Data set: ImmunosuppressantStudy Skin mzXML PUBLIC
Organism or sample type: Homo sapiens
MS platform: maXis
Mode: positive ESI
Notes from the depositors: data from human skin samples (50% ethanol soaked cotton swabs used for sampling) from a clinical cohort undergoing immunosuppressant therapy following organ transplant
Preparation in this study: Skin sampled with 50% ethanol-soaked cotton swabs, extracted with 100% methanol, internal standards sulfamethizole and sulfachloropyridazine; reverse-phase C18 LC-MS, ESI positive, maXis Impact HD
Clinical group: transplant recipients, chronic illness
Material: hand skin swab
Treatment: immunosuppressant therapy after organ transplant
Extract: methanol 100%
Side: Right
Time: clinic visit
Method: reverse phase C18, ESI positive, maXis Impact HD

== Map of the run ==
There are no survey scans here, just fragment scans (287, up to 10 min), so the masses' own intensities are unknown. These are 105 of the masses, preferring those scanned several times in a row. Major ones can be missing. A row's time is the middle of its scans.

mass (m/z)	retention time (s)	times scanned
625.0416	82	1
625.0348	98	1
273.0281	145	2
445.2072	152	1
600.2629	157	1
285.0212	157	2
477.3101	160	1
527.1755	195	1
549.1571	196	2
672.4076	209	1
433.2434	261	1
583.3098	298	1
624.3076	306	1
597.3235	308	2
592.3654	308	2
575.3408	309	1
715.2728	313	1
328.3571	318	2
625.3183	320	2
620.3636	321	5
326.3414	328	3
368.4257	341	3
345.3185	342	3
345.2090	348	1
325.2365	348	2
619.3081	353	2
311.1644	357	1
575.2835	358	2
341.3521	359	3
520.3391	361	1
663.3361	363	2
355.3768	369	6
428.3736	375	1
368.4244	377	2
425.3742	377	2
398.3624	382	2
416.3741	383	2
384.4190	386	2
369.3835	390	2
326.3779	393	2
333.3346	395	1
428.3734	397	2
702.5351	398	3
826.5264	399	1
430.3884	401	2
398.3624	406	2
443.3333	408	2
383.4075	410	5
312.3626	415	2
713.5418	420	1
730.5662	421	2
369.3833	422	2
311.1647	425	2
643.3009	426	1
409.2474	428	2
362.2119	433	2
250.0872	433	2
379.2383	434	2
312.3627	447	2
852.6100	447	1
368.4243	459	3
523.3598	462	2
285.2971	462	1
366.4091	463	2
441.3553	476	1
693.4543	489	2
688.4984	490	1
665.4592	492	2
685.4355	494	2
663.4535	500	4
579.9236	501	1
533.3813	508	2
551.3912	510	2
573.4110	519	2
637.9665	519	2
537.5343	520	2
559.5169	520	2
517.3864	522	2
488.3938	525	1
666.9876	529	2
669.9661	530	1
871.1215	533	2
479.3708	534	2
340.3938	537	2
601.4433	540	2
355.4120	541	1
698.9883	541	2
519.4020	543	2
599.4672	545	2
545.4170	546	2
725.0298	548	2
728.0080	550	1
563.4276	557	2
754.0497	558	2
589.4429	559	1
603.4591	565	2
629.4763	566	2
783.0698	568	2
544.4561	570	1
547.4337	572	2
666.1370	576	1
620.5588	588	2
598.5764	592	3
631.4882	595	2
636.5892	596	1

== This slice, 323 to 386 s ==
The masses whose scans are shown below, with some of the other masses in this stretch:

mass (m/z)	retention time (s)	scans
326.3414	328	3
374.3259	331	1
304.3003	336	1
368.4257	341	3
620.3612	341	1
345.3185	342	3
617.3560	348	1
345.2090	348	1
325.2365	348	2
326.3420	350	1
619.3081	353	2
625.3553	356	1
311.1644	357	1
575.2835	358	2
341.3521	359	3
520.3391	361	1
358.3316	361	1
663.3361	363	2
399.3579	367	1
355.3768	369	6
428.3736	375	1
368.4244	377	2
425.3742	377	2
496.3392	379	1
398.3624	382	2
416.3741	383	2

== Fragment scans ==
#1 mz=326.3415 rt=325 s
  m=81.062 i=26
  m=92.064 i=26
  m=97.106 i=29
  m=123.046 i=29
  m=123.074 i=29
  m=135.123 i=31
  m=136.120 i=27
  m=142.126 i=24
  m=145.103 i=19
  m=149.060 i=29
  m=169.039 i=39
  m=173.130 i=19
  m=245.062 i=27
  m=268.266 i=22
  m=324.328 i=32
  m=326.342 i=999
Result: Best ion formula, uncertain: C21H44NO+. This scan alone may not settle the call.

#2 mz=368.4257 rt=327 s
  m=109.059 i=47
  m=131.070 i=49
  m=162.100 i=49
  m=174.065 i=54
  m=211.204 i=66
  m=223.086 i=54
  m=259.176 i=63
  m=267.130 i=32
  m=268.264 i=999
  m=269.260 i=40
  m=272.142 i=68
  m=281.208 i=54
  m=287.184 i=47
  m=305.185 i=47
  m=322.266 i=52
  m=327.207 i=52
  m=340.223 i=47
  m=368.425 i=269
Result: Best ion formula, uncertain: C25H54N+. This scan alone may not settle the call. Some main peaks are unassigned, so the spectrum may be mixed.

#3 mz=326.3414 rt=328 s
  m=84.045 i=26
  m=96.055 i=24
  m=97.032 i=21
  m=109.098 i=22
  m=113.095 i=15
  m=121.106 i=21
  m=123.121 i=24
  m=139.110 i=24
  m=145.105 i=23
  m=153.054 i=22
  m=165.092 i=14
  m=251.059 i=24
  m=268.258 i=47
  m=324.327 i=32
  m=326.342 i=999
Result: Best ion formula, uncertain: C21H44NO+. This scan alone may not settle the call.

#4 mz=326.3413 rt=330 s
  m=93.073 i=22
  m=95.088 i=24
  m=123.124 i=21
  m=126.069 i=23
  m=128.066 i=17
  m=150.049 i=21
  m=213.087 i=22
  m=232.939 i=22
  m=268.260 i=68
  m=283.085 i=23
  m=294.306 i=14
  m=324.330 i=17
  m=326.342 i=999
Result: Best ion formula, uncertain: C21H44NO+. This scan alone may not settle the call.

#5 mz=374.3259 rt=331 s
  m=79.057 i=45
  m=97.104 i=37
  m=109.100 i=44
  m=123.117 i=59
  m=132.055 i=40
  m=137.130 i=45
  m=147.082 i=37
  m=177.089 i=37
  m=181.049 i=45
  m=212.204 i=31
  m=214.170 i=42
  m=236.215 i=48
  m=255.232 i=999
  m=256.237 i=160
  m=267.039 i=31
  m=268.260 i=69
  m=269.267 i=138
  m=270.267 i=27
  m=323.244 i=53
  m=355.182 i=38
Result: Tentatively bis(2-hydroxyethyl)-methyl-(2-tetradecanoyloxyethyl)azanium, CCCCCCCCCCCCCC(=O)OCC[N+](C)(CCO)CCO or a related isomer (C21H44NO4, [M]+). (p = 0.51).
Peak formulas, by exact mass: 255.232 C16H31O2+; 123.117 C9H15+; 109.100 C8H13+

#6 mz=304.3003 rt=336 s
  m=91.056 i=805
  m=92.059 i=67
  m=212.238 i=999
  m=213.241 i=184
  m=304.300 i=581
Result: Likely Benzododecinium, CCCCCCCCCCCC[N+](C)(C)Cc1ccccc1 or a close isomer (C21H38N, [M]+). (p = 0.88). Likely class: Benzene and substituted derivatives. This scan alone may not settle the call.
Peak formulas, by exact mass: 304.300 C21H38N+ precursor; 212.238 C14H30N+

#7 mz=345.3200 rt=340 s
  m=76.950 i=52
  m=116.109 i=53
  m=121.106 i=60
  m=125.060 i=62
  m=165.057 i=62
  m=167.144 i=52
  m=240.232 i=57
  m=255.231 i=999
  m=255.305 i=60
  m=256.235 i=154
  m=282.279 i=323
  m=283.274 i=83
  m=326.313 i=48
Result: Low-mass fragments fit 125.060 C7H9O2+.

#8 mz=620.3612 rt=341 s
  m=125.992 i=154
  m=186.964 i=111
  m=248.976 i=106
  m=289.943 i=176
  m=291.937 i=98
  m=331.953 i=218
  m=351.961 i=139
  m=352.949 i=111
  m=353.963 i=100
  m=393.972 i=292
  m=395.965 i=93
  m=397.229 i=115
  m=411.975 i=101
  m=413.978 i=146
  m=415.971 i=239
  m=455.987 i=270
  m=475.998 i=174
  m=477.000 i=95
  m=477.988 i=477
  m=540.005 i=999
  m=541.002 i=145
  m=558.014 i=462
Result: Composition C30H54NO12+; not identified further. This scan alone may not settle the call. Some main peaks are unassigned, so the spectrum may be mixed.

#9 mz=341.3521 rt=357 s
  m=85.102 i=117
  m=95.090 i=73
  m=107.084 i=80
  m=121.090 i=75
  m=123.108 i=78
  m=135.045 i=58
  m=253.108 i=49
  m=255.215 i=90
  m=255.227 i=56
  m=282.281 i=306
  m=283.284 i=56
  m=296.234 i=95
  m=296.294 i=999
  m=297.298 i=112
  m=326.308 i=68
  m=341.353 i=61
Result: C21H45N2O+; most likely C21H44N2O as [M+H]+. No structure assigned. (p = 0.91). Likely class: Fatty Acyls. This scan alone may not settle the call.
Peak formulas, by exact mass: 341.353 C21H45N2O+ precursor; 296.294 C19H38NO+; 282.281 C18H36NO+; 85.102 C6H13+
Possible structures for C21H44N2O [M+H]+ (probability): 0.40 N-[3-(dimethylamino)propyl]hexadecanamide, CCCCCCCCCCCCCCCC(=O)NCCCN(C)C; 0.05 N-[2-(dimethylamino)ethyl]heptadecanamide, CCCCCCCCCCCCCCCCC(=O)NCCN(C)C; 0.55 other

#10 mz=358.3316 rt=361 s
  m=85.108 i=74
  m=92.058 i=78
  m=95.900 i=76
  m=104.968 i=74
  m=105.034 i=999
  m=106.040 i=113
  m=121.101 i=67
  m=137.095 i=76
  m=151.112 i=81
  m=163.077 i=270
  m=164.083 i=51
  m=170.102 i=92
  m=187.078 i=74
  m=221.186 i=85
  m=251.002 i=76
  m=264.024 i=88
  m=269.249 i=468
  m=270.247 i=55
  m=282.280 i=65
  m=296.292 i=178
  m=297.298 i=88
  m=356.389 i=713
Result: Best ion formula, uncertain: C21H44NO3+.

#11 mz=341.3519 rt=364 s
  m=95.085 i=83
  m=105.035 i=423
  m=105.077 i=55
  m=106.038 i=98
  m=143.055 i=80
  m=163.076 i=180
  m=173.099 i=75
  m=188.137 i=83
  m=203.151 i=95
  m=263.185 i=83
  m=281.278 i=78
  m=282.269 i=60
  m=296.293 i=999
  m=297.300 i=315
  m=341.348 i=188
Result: Composition C21H45N2O+; not identified further. This scan alone may not settle the call.

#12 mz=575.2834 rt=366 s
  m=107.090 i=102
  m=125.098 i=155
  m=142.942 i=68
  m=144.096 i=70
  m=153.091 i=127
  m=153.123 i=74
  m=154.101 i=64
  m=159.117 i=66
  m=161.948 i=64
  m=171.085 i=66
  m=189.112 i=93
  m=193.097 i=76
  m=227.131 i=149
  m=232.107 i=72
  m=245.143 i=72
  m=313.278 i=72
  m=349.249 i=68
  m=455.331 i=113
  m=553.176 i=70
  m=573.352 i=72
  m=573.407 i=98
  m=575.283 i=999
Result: Best ion formula, uncertain: C29H44NaO10+. This scan alone may not settle the call.

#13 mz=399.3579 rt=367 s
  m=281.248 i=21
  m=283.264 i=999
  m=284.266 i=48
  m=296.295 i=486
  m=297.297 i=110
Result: Likely pendecamaine, CCCCCCCCCCCCCCCC(=O)NCCC[N+](C)(C)CC(=O)[O-] or a close isomer (C23H46N2O3, [M+H]+). (p = 0.81). Likely class: Carboxylic acids and derivatives.
Peak formulas, by exact mass: 296.295 C19H38NO+; 283.264 C18H35O2+

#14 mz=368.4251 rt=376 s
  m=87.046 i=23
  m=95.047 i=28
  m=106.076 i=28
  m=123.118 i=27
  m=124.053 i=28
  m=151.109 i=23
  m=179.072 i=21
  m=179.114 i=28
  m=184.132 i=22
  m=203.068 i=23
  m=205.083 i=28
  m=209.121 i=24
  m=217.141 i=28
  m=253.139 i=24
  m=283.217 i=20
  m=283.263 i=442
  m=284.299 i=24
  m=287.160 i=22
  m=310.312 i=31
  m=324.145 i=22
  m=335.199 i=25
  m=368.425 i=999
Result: Best ion formula, uncertain: C25H54N+.

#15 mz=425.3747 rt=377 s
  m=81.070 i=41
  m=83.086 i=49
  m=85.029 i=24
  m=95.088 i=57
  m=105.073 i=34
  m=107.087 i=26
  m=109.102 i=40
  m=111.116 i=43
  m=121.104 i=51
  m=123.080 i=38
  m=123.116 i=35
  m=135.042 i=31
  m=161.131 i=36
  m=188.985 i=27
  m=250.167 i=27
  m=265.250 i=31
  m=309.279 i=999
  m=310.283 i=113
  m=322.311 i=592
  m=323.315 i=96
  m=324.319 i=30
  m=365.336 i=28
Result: C25H49N2O3+; most likely C25H48N2O3 as [M+H]+. No structure assigned. This scan alone may not settle the call. (p = 0.75).
Peak formulas, by exact mass: 322.311 C21H40NO+; 309.279 C20H37O2+; 111.116 C8H15+; 83.086 C6H11+; 81.070 C6H9+
Possible structures (probability): 0.28 CCCCCCCCC=CCCCCCCCC(=O)NCCC[N+](C)(C)CC(=O)[O-] as [M+H]+; 0.06 CCCCCCCCC=CCCCCCCCC(=O)NCCC[N+](C)(C)CC(=O)O as [M]+; 0.04 CCCCCCC=CCCCCCCCCCC(=O)NCCC[N+](C)(C)CC(=O)[O-] as [M+H]+; 0.62 other

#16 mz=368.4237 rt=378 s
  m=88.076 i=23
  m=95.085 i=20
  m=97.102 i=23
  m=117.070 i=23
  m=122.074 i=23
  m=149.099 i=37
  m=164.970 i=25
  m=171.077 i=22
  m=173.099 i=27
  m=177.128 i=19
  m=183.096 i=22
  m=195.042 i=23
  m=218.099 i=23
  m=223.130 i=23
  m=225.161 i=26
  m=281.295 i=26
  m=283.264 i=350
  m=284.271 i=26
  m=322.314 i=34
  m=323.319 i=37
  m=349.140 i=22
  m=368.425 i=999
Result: Low-mass fragments fit 117.070 C9H9+, 95.085 C7H11+, 88.076 C4H10NO+.

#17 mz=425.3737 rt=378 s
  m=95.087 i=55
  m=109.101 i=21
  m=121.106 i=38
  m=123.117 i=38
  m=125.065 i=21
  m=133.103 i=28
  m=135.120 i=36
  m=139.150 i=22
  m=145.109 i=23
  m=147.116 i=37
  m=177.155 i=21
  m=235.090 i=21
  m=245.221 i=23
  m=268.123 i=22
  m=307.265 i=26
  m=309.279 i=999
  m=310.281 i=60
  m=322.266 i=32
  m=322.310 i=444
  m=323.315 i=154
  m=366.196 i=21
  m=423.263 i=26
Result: Tentatively CCCCCCCCC=CCCCCCCCC(=O)NCCC[N+](C)(C)CC(=O)[O-] or a related isomer (C25H48N2O3, [M+H]+). (p = 0.54).
Peak formulas, by exact mass: 322.310 C21H40NO+; 309.279 C20H37O2+

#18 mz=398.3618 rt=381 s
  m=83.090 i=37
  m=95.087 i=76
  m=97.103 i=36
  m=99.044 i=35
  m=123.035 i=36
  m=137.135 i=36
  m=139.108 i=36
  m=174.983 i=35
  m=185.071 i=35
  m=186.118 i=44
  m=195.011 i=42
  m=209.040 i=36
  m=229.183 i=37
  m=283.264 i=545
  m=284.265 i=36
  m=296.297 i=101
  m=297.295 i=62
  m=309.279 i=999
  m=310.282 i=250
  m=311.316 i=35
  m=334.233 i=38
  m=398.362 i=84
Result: Composition C24H48NO3+; not identified further. This scan alone may not settle the call. (p = 0.91).
Peak formulas, by exact mass: 398.362 C24H48NO3+ precursor; 309.279 C20H37O2+; 296.297 C19H38NO+; 283.264 C18H35O2+
Possible structures for C24H48NO3 [M]+ (probability): 0.08 CCCCCCCCC=CCCCCCCCC(=O)OCC[N+](C)(C)CCO; 0.92 other

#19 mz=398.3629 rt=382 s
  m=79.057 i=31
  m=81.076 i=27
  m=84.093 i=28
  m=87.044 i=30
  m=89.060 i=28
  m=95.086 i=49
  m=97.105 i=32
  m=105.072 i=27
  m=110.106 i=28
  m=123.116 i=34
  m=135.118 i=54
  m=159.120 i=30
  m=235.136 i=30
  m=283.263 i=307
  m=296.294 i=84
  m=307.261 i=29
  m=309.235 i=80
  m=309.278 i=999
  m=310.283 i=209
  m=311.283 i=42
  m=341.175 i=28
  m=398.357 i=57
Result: Best ion formula, uncertain: C24H48NO3+. (p = 0.90).
Peak formulas, by exact mass: 309.278 C20H37O2+; 296.294 C19H38NO+; 283.263 C18H35O2+; 95.086 C7H11+

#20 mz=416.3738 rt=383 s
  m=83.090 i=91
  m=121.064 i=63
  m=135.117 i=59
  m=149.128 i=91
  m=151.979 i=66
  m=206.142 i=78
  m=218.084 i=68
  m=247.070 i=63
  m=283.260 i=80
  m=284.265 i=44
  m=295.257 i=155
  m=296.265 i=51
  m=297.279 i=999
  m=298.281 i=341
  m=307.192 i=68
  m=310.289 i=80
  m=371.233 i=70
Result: Best ion formula, uncertain: C24H50NO4+. This scan alone may not settle the call. (p = 0.81).
Peak formulas, by exact mass: 297.279 C19H37O2+; 135.117 C10H15+; 121.064 C8H9O+

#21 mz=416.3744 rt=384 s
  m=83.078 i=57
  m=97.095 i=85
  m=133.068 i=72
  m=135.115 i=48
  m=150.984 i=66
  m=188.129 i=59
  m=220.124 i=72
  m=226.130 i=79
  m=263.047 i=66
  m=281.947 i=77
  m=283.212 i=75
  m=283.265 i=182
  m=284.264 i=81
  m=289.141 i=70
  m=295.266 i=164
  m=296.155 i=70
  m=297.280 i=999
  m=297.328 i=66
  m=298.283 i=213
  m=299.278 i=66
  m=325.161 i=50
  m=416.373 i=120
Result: Best ion formula, uncertain: C24H50NO4+. This scan alone may not settle the call. (p = 0.81).
Peak formulas, by exact mass: 416.373 C24H50NO4+ precursor; 297.280 C19H37O2+; 188.129 C9H18NO3+

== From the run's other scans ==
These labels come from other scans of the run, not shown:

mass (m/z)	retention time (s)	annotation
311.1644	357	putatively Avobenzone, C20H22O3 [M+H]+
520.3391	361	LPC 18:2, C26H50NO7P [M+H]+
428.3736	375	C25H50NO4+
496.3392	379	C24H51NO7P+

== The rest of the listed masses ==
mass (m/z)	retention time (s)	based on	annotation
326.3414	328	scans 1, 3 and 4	tentatively C21H44NO+
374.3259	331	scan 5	tentatively bis(2-hydroxyethyl)-methyl-(2-tetradecanoyloxyethyl)azanium or an isomer, C21H44NO4 [M]+, usually a lab contaminant
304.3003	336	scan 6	likely Benzododecinium or an isomer, C21H38N [M]+, usually a lab contaminant
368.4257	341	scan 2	tentatively C25H54N+ (the spectrum may be mixed)
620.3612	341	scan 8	probably C30H54NO12+ (the spectrum may be mixed)
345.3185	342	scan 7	not assigned
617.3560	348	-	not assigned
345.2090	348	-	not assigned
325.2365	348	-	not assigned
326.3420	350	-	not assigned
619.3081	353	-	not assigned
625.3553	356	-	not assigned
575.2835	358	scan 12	tentatively C29H44NaO10+
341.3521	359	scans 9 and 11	probably C21H44N2O [M+H]+
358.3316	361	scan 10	tentatively C21H44NO3+
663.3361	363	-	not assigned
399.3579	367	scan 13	likely pendecamaine or an isomer, C23H46N2O3 [M+H]+, usually a lab contaminant
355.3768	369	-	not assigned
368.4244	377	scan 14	tentatively C25H54N+
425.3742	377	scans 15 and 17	tentatively CCCCCCCCC=CCCCCCCCC(=O)NCCC[N+](C)(C)CC(=O)[O-] or an isomer, C25H48N2O3 [M+H]+, usually a lab contaminant
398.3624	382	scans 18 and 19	probably C24H48NO3+
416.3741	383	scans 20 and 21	tentatively C24H50NO4+